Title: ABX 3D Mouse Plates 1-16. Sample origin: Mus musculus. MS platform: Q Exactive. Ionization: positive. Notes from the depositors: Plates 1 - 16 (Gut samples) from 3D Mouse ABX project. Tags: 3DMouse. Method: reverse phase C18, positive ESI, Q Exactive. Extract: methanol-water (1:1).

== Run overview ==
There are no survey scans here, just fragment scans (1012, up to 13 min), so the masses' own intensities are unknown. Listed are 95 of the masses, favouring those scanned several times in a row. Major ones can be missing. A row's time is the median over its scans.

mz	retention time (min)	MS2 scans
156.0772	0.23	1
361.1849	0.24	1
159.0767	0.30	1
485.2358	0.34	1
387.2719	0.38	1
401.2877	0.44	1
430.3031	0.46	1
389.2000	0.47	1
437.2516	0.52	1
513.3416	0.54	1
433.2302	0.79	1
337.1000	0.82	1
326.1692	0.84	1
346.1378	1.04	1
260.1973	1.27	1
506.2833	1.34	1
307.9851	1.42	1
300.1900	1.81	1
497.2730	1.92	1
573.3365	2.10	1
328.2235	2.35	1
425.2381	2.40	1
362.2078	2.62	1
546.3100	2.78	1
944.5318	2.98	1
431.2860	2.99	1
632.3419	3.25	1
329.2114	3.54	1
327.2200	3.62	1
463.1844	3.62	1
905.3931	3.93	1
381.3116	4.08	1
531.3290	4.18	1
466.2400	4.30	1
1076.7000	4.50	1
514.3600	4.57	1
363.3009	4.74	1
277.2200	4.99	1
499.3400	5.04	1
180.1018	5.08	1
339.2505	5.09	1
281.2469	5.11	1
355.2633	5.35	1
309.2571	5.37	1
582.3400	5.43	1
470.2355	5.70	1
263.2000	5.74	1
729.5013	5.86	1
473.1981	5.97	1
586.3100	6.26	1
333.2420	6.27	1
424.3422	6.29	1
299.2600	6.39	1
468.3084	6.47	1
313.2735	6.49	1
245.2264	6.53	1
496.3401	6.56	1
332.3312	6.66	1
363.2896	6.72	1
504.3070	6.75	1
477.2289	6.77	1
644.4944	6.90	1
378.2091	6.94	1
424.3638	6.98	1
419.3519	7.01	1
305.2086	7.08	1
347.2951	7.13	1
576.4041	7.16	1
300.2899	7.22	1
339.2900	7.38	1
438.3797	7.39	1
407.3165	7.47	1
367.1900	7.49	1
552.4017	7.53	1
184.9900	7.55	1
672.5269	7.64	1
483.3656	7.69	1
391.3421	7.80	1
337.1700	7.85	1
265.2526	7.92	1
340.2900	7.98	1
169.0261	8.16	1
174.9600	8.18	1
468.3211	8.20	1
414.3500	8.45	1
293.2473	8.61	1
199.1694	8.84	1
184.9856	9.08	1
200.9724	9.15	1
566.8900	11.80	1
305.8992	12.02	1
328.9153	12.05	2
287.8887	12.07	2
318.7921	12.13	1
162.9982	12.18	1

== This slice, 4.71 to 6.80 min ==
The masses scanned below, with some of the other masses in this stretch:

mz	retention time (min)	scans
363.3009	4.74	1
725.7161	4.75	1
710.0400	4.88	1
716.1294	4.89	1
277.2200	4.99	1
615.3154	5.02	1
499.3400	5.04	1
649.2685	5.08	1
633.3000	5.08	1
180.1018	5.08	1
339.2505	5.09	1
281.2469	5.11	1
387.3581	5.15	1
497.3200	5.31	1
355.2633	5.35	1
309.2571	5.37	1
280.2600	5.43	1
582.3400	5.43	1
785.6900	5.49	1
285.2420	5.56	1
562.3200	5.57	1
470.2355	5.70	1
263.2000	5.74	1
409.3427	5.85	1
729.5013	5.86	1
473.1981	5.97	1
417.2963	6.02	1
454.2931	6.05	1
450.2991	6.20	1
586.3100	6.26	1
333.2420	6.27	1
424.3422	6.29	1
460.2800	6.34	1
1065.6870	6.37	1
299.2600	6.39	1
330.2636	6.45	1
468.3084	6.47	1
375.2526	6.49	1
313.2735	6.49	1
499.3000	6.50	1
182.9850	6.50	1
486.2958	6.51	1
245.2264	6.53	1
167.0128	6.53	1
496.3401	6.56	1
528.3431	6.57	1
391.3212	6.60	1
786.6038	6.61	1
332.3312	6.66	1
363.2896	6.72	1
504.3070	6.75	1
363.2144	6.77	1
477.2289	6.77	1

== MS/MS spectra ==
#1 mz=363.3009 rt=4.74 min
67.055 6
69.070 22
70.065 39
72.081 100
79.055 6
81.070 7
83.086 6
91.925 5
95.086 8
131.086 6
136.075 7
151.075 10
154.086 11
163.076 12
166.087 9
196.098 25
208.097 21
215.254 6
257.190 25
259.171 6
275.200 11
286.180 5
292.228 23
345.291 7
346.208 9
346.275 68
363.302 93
Composition C22H39N2O2+; not identified further. A better scan would help confirm this.
Annotated peaks: 67.055 = C5H7+ | 69.070 = C5H9+ | 70.065 = C4H8N+ | 72.081 = C4H10N+ | 79.055 = C6H7+ | 81.070 = C6H9+ | 83.086 = C6H11+ | 95.086 = C7H11+ | 131.086 = C10H11+ | 136.075 = C8H10NO+ | 151.075 = C9H11O2+ | 154.086 = C8H12NO2+ | 163.076 = C10H11O2+ | 166.087 = C9H12NO2+ | 275.200 = C18H27O2+ (C4H12N2 lost) | 292.228 = C18H30NO2+ (C4H9N lost) | 345.291 = C22H37N2O+ (H2O lost) | 346.275 = C22H36NO2+ (NH3 lost) | 363.302 = precursor

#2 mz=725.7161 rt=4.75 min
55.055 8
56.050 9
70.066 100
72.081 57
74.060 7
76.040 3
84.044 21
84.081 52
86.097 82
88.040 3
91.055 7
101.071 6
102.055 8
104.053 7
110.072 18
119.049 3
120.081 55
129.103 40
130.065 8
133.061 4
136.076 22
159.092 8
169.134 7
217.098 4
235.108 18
Low-mass fragments fit 159.092 C10H11N2+, 136.076 C8H10NO+, 130.065 C9H8N+, 129.103 C6H13N2O+, 120.081 C8H10N+, 102.055 C4H8NO2+, 101.071 C4H9N2O+, 91.055 C7H7+, 86.097 C5H12N+, 84.081 C5H10N+, 84.044 C4H6NO+, 74.060 C3H8NO+, 72.081 C4H10N+, 70.066 C4H8N+, 56.050 C3H6N+, 55.055 C4H7+.

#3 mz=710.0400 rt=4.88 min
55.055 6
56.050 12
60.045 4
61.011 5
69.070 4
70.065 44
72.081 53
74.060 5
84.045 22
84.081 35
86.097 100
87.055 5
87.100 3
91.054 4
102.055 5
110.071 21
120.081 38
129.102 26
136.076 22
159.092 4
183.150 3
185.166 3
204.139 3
Low-mass fragments fit 136.076 C8H10NO+, 120.081 C8H10N+, 110.071 C5H8N3+, 87.055 C3H7N2O+, 86.097 C5H12N+, 84.081 C5H10N+, 84.045 C4H6NO+, 74.060 C3H8NO+, 72.081 C4H10N+, 70.065 C4H8N+, 56.050 C3H6N+, 55.055 C4H7+.

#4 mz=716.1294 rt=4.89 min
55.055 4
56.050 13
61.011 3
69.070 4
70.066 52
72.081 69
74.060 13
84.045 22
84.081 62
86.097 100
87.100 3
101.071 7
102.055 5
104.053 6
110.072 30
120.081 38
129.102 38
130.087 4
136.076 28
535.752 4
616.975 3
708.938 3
Low-mass fragments fit 120.081 C8H10N+, 101.071 C4H9N2O+, 86.097 C5H12N+, 84.081 C5H10N+, 84.045 C4H6NO+, 74.060 C3H8NO+, 72.081 C4H10N+, 70.066 C4H8N+, 56.050 C3H6N+.

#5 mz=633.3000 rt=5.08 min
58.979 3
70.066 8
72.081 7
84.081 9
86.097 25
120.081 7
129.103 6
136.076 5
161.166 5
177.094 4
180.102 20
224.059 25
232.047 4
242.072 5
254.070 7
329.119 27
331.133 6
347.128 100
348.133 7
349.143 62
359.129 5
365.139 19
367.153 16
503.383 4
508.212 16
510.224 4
Low-mass fragments fit 129.103 C6H13N2O+, 120.081 C8H10N+, 86.097 C5H12N+, 84.081 C5H10N+, 72.081 C4H10N+, 70.066 C4H8N+.

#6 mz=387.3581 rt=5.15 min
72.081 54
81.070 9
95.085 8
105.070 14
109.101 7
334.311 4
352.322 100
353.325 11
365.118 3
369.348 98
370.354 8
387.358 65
C22H47N2O3+; most likely C22H46N2O3 as [M+H]+. No structure assigned.
Ranked candidates for C22H46N2O3 [M+H]+: 11% CCCCCCCCC(O)C(O)CCCCCCCC(=O)NCCCCN (in silico) | 89% not listed
Annotated peaks: 72.081 = C4H10N+ | 81.070 = C6H9+ | 95.085 = C7H11+ | 105.070 = C8H9+ | 109.101 = C8H13+ | 352.322 = C22H42NO2+ (H2O + NH3 lost) | 369.348 = C22H45N2O2+ (H2O lost) | 387.358 = precursor

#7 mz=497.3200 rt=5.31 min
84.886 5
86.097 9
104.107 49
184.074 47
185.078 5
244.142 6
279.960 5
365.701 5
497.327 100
Low-mass fragments fit 104.107 C5H14NO+, 86.097 C5H12N+.

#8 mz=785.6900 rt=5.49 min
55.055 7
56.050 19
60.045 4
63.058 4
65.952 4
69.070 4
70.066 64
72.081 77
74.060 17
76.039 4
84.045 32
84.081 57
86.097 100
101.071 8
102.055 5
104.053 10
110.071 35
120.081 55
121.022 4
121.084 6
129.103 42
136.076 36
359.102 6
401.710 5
Low-mass fragments fit 136.076 C8H10NO+, 129.103 C6H13N2O+, 120.081 C8H10N+, 101.071 C4H9N2O+, 86.097 C5H12N+, 84.081 C5H10N+, 84.045 C4H6NO+, 74.060 C3H8NO+, 72.081 C4H10N+, 70.066 C4H8N+, 56.050 C3H6N+, 55.055 C4H7+.

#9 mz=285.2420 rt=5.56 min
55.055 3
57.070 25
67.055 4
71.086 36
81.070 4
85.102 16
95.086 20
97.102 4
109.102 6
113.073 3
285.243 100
Composition C17H33O3+; not identified further. Likely class: Glycerolipids.
Annotated peaks: 55.055 = C4H7+ | 57.070 = C4H9+ | 67.055 = C5H7+ | 71.086 = C5H11+ | 81.070 = C6H9+ | 85.102 = C6H13+ | 95.086 = C7H11+ | 97.102 = C7H13+ | 109.102 = C8H13+ | 285.243 = precursor

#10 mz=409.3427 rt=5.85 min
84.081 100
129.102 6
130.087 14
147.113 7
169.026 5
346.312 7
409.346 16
[M+H]+ of FA 18:2 amide of lysine, C24H44N2O3; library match, given at the level the spectrum supports. (N-acyl amide).
Annotated peaks: 84.081 = C5H10N+ | 129.102 = C6H13N2O+ | 130.087 = C6H12NO2+ | 147.113 = C6H15N2O2+ | 409.346 = precursor

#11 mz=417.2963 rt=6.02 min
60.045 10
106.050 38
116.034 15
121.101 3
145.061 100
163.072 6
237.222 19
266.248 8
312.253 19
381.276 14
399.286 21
C21H41N2O6+; most likely C21H40N2O6 as [M+H]+. No structure assigned.
Ranked candidates for C21H40N2O6 [M+H]+: 15% CCCCCCCCCCCCCC(O)CC(=O)NCC(=O)NC(CO)C(=O)O (in silico) | 6% CC(C)CCCCCCCCCCC(O)CC(=O)NCC(=O)NC(CO)C(=O)O (in silico) | 79% not listed
Annotated peaks: 60.045 = C2H6NO+ | 106.050 = C3H8NO3+ | 116.034 = C4H6NO3+ | 145.061 = C5H9N2O3+ | 163.072 = C5H11N2O4+ | 237.222 = C16H29O+ | 266.248 = C17H32NO+ | 312.253 = C18H34NO3+ | 381.276 = C21H37N2O4+ (2 H2O lost) | 399.286 = C21H39N2O5+ (H2O lost)

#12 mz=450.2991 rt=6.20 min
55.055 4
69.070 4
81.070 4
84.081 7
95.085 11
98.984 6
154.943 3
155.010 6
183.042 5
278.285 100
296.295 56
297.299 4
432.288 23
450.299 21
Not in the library, but it fragments like LPE O-16:1 offset by +12.0000 = +C. Ion C22H45NO6P+, neutral C22H44NO6P. The link is tentative.
Annotated peaks: 81.070 = C6H9+ | 84.081 = C5H10N+ | 95.085 = C7H11+ | 98.984 = H4O4P+ | 155.010 = C3H8O5P+ | 278.285 = C19H36N+ | 296.295 = C19H38NO+ | 432.288 = C22H43NO5P+ (H2O lost) | 450.299 = precursor

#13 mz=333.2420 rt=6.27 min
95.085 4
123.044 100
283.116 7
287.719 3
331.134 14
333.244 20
Composition C21H33O3+; not identified further.
Annotated peaks: 123.044 = C7H7O2+ | 333.244 = precursor

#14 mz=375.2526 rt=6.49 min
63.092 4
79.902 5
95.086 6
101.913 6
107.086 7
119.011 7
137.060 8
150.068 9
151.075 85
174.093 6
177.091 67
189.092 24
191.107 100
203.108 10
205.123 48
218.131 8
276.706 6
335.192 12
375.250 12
C23H35O4+; most likely C23H34O4 as [M+H]+. No structure assigned.
Ranked candidates for C23H34O4 [M+H]+: 31% CC(=CCCC1(C)CCc2cc(O)c(C)c(C)c2O1)CCCC(C)C(=O)O | 3% COc1cc(C)c2c(c1)CCC(C)(CCCC(C)CC=CC(C)C(=O)O)O2 (in silico) | 66% not listed
Annotated peaks: 95.086 = C7H11+ | 107.086 = C8H11+ | 137.060 = C8H9O2+ | 151.075 = C9H11O2+ | 177.091 = C11H13O2+ | 189.092 = C12H13O2+ | 191.107 = C12H15O2+ | 203.108 = C13H15O2+ | 205.123 = C13H17O2+ | 375.250 = precursor

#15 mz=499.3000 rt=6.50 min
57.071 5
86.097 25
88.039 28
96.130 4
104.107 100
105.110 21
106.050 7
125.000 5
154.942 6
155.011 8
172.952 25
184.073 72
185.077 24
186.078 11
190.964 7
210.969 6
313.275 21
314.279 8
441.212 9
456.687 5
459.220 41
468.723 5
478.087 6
Low-mass fragments fit 106.050 C3H8NO3+, 104.107 C5H14NO+, 88.039 C3H6NO2+, 86.097 C5H12N+.

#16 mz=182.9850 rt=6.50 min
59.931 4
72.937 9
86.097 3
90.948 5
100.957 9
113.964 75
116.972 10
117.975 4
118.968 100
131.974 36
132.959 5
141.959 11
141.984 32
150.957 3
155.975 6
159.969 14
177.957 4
Reads as inorganic or metal-containing ion.

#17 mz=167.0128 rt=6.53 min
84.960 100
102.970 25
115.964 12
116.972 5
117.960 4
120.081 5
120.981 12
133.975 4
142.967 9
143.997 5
Reads as inorganic or metal-containing ion.

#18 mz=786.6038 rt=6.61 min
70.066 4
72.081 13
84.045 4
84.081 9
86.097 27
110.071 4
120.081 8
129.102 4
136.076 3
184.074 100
[M+H]+ of PC 36:2, C44H84NO8P (rule-based lipid annotation).
Annotated peaks: 70.066 = C4H8N+ | 72.081 = C4H10N+ | 84.081 = C5H10N+ | 86.097 = C5H12N+ | 120.081 = C8H10N+ | 184.074 = C5H15NO4P+

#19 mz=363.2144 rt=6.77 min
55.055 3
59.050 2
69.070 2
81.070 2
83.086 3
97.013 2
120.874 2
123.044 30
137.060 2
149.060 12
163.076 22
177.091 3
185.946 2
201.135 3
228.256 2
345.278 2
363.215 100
Composition C21H31O5+; not identified further.
Annotated peaks: 55.055 = C4H7+ | 59.050 = C3H7O+ | 69.070 = C5H9+ | 81.070 = C6H9+ | 83.086 = C6H11+ | 123.044 = C7H7O2+ | 137.060 = C8H9O2+ | 149.060 = C9H9O2+ | 163.076 = C10H11O2+ | 177.091 = C11H13O2+ | 363.215 = precursor

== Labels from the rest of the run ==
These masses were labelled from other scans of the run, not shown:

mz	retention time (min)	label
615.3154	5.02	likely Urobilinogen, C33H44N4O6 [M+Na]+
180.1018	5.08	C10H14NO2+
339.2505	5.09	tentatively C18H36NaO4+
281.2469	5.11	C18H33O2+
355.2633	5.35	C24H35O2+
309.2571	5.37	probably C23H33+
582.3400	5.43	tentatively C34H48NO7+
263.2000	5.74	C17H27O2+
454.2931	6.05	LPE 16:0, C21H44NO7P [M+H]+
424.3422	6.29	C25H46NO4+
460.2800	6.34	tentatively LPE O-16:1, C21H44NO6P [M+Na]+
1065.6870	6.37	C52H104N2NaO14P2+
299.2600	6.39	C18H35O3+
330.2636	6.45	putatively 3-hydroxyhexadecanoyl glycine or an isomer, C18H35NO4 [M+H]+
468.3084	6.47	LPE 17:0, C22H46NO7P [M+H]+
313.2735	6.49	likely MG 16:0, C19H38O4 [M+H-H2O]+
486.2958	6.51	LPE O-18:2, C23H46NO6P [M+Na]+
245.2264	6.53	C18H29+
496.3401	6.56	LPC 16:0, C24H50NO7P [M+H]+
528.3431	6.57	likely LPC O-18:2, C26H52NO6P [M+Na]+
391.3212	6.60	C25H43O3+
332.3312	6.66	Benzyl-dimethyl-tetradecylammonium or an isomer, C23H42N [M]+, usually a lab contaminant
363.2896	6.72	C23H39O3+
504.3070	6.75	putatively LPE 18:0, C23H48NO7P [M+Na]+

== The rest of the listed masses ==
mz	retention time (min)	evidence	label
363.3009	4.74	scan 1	probably C22H39N2O2+
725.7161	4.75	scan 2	unlabelled
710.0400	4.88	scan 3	unlabelled
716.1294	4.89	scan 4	unlabelled
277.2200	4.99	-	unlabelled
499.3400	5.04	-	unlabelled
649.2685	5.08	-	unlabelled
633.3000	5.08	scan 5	unlabelled
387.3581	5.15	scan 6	probably C22H46N2O3 [M+H]+
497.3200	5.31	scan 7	unlabelled
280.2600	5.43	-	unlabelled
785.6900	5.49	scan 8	unlabelled
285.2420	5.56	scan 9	C17H33O3+
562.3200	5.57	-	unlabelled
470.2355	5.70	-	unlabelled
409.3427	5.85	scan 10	putatively FA 18:2 amide of lysine, C24H44N2O3 [M+H]+
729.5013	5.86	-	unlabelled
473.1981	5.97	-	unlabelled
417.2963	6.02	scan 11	probably C21H40N2O6 [M+H]+
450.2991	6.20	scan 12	C22H45NO6P+
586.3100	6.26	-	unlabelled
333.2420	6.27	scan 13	C21H33O3+
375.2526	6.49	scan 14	probably C23H34O4 [M+H]+
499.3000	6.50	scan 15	unlabelled
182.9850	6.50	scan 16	probably an inorganic or metal-containing ion
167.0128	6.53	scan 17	probably an inorganic or metal-containing ion
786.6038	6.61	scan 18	PC 36:2, C44H84NO8P [M+H]+
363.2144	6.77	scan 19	C21H31O5+
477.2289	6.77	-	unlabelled